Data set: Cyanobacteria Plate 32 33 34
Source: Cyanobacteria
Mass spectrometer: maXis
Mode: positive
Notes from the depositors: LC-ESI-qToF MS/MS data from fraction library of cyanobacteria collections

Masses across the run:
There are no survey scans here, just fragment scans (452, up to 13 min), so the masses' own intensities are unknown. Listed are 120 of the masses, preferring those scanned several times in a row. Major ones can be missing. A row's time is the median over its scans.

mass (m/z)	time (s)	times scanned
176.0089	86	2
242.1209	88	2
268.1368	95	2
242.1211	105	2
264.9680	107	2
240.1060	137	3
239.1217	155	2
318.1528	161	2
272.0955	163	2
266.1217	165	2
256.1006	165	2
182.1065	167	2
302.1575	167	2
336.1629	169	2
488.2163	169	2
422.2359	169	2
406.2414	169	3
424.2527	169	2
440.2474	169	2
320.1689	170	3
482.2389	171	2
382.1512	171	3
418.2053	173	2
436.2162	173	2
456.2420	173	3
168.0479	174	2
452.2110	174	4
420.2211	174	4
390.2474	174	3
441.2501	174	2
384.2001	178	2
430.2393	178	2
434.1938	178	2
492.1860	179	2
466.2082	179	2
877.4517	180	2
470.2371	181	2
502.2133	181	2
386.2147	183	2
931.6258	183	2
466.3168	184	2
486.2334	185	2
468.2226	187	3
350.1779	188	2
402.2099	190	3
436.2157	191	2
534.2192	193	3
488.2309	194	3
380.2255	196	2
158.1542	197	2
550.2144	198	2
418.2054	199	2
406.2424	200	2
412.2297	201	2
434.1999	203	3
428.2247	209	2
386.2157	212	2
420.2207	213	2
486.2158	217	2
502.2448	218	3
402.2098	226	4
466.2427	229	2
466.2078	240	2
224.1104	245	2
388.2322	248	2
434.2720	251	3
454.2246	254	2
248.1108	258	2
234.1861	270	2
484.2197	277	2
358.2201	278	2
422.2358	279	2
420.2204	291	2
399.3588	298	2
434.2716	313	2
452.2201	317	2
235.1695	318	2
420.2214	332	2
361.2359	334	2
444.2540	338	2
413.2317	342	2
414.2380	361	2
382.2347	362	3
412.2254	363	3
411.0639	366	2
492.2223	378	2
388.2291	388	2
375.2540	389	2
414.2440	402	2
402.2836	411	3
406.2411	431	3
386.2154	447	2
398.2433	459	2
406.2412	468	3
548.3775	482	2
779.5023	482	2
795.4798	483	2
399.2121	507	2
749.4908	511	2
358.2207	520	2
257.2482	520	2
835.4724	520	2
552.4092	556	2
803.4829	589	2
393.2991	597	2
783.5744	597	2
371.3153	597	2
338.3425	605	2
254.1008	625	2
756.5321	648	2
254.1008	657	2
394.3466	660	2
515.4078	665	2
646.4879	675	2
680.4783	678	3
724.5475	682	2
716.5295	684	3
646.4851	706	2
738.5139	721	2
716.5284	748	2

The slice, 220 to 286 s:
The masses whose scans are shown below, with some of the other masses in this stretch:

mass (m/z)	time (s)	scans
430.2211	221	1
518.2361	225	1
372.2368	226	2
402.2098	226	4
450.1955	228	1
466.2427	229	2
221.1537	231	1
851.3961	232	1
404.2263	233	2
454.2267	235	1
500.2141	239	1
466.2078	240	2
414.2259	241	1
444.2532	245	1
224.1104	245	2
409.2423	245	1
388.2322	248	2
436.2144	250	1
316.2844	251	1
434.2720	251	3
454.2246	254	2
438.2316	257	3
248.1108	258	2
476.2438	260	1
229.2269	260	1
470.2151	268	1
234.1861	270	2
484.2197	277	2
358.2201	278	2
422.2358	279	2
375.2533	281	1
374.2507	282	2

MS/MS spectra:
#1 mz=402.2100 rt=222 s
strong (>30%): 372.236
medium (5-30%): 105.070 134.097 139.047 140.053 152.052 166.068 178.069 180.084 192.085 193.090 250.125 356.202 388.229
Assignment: Small ions: 134.097 C9H12N+, 105.070 C8H9+.

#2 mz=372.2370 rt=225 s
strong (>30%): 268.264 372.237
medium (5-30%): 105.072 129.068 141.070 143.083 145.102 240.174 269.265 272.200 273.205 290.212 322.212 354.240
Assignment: Small ions: 141.070 C11H9+. Tentative formulas, best first: C19H34NO6+ 0.14.

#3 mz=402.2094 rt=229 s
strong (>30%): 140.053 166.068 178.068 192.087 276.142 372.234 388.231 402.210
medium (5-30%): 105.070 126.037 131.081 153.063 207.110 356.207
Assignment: Small ions: 131.081 C5H11N2O2+, 105.070 C8H9+.

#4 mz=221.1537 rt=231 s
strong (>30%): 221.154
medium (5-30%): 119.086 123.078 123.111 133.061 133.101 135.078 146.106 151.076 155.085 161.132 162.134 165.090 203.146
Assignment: Ion formula C14H21O2+; adduct and structure open. This scan alone may not settle the call.

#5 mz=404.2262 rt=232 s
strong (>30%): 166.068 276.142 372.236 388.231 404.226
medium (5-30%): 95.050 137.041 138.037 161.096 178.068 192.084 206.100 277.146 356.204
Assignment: Tentative formulas, best first: C23H34NO3S+ 0.60. Top candidate: [M+H]+ of C23H33NO3S. If C23H34NO3S+: fragments: 356.204 C22H30NOS+, 276.142 C16H22NOS+, 206.100 C12H16NS+, 192.084 C11H14NS+, 161.096 C11H13O+, 138.037 C7H8NS+, 137.041 C8H9S+, 95.050 C6H7O+.

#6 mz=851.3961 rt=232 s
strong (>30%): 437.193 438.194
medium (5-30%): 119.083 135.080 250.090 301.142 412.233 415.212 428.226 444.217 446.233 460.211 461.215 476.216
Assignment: Ion formula probably C48H60NaO12+. This scan alone may not settle the call.
Peaks: 135.080 C9H11O+; 415.212 C24H31O6+

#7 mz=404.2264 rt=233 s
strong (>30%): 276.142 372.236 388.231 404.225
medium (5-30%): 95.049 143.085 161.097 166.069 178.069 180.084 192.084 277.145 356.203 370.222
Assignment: Small ions: 143.085 C11H11+. Tentative formulas, best first: C23H34NO3S+ 0.40.

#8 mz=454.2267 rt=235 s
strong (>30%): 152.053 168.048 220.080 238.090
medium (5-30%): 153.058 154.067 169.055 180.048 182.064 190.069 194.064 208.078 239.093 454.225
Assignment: Tentative formulas, best first: C23H36NO6S+ 0.55. If C23H36NO6S+: fragments: 238.090 C12H16NO2S+, 220.080 C12H14NOS+, 208.078 C11H14NOS+, 194.064 C10H12NOS+, 190.069 C11H12NS+, 182.064 C9H12NOS+, 180.048 C9H10NOS+.

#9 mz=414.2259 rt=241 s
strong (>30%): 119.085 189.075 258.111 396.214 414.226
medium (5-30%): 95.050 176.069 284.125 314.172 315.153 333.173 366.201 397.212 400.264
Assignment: Precursor loses H2O to 396.214. Small ions: 119.085 C9H11+, 95.050 C6H7O+.

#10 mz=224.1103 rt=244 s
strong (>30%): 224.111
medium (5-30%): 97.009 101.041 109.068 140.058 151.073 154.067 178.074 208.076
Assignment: Ion formula probably C12H18NOS+.

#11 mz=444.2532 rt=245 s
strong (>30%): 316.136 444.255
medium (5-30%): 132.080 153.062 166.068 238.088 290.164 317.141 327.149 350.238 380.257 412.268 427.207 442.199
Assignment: Small ions: 132.080 C9H10N+.

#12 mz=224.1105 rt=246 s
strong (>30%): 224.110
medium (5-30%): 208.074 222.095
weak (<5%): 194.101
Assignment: Ion formula probably C12H18NOS+. This scan alone may not settle the call.

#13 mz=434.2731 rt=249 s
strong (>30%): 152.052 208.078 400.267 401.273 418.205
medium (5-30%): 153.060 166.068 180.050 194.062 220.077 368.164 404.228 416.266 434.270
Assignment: Unknown.

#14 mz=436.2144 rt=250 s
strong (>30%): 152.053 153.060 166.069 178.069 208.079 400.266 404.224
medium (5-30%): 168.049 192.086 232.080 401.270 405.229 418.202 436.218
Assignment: Precursor loses H2O to 418.202.

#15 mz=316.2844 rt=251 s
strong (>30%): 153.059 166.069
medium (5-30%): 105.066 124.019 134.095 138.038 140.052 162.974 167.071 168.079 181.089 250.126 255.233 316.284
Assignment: Unassigned.

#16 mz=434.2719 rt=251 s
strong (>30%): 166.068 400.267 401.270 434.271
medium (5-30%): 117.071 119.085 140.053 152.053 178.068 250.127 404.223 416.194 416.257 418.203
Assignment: Small ions: 119.085 C9H11+, 117.071 C9H9+.

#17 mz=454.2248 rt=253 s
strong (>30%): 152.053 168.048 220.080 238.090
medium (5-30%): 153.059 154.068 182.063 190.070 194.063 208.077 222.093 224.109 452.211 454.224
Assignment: Tentative formulas, best first: C23H36NO6S+ 0.31.

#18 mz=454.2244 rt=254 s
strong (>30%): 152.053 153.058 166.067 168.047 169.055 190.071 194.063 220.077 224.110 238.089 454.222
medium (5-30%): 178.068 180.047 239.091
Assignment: Unassigned.

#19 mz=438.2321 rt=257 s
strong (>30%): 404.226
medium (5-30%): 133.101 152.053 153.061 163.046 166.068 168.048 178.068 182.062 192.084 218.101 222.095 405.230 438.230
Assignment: Tentative formulas, best first: C23H36NO5S+ 0.52. Top candidate: [M+H]+ of C23H35NO5S. If C23H36NO5S+: peaks explained: 222.095 C12H16NOS+, 218.101 C9H16NO5+, 192.084 C11H14NS+, 182.062 C9H12NOS+, 133.101 C10H13+.

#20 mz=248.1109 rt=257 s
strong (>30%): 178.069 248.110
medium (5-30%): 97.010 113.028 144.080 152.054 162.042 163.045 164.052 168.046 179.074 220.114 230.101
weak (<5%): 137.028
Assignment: Ion formula probably C14H18NOS+.
Peaks: 97.010 C5H5S+; 144.080 C10H10N+; 163.045 C9H9NS+•; 164.052 C9H10NS+ loss of C5H8O; 220.114 C13H18NS+ loss of CO; 230.101 C14H16NS+ loss of H2O; 248.110 C14H18NOS+ precursor

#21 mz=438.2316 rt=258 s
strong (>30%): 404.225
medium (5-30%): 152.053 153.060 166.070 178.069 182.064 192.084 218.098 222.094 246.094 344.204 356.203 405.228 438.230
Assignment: Tentative formulas, best first: C23H36NO5S+ 0.61. Top candidate: [M+H]+ of C23H35NO5S. If C23H36NO5S+: assigned product ions: 356.203 C22H30NOS+, 344.204 C21H30NOS+, 246.094 C14H16NOS+, 222.094 C12H16NOS+, 192.084 C11H14NS+, 182.064 C9H12NOS+.

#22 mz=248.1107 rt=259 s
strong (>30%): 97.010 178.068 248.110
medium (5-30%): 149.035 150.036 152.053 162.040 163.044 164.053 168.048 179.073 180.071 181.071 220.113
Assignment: Ion formula probably C14H18NOS+.
Peaks: 97.010 C5H5S+; 150.036 C8H8NS+ loss of C6H10O; 163.044 C9H9NS+•; 164.053 C9H10NS+ loss of C5H8O; 248.110 C14H18NOS+ precursor

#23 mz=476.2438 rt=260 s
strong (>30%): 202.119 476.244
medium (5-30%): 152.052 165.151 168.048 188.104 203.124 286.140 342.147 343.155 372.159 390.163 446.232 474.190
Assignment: Precursor loses CH2O to 446.232.

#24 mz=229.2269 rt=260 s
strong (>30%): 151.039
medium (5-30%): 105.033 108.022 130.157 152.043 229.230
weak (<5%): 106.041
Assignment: Ion formula C13H29N2O+; adduct and structure open. This scan alone may not settle the call. Much of the strong signal is not assigned to this ion.

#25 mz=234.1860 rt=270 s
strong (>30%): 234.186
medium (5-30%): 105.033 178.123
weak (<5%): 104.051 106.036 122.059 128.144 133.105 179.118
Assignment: Tentatively N,N-dibutylbenzamide, CCCCN(CCCC)C(=O)c1ccccc1 (C15H23NO, [M+H]+). Likely class: Benzene and substituted derivatives.
Ranked candidates for C15H23NO [M+H]+: N,N-dibutylbenzamide, CCCCN(CCCC)C(=O)c1ccccc1 51%; other 49%
Peaks: 105.033 C7H5O+; 122.059 C7H8NO+; 128.144 C8H18N+; 178.123 C11H16NO+ loss of C4H8; 234.186 C15H24NO+ precursor

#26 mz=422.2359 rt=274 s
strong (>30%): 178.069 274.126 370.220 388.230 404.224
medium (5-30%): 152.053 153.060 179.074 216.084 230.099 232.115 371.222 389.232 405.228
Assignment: Precursor loses H2O to 404.224. Tentative formulas, best first: C23H36NO4S+ 0.89. Top candidate: [M+H]+ of C23H35NO4S. If C23H36NO4S+: assigned product ions: 404.224 C23H34NO3S+, 274.126 C16H20NOS+, 232.115 C14H18NS+, 230.099 C14H16NS+, 216.084 C13H14NS+.

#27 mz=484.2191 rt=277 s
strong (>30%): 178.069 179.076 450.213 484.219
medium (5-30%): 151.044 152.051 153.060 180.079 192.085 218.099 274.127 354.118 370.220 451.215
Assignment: Tentative formulas, best first: C24H38NO5S2+ 0.15.

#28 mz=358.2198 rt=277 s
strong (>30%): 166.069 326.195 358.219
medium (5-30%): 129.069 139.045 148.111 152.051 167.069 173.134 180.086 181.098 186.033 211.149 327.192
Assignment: Precursor loses CH4O to 326.195.

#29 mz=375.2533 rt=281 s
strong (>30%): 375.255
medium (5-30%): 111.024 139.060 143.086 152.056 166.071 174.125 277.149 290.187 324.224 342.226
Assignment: Ion formula probably C21H36NaO4+. Another ion of the same compound would help confirm this.

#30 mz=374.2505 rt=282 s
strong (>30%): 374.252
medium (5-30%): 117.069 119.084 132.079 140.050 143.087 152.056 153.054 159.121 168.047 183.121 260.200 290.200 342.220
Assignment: Small ions: 117.069 C9H9+.

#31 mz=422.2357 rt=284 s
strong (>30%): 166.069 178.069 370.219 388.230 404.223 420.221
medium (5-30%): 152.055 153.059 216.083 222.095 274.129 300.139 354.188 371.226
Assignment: Precursor loses H2O to 404.223.

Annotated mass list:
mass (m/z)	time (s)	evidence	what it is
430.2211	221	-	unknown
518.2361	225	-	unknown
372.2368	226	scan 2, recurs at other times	unknown (perhaps background, or a peak's tail)
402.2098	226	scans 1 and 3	unknown
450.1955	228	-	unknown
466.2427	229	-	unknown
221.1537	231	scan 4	probably C14H21O2+
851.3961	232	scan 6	tentatively C48H60NaO12+
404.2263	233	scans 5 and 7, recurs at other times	unknown (perhaps background, or a peak's tail)
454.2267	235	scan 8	unknown
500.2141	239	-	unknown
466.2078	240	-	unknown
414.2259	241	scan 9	unknown
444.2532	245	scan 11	unknown
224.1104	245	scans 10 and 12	tentatively C12H18NOS+
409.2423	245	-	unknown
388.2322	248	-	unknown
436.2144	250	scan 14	unknown
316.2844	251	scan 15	unknown
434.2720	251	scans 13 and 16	unknown
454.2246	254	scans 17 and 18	unknown
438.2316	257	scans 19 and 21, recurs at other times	unknown (perhaps background, or a peak's tail)
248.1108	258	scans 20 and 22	tentatively C14H18NOS+
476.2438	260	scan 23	unknown
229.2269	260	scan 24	probably C13H29N2O+ (the spectrum may be mixed)
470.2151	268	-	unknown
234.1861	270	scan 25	tentatively N,N-dibutylbenzamide, C15H23NO [M+H]+, usually a lab contaminant
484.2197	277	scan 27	unknown
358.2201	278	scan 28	unknown
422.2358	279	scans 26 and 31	unknown
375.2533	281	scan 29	tentatively C21H36NaO4+
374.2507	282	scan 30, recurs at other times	unknown (perhaps background, or a peak's tail)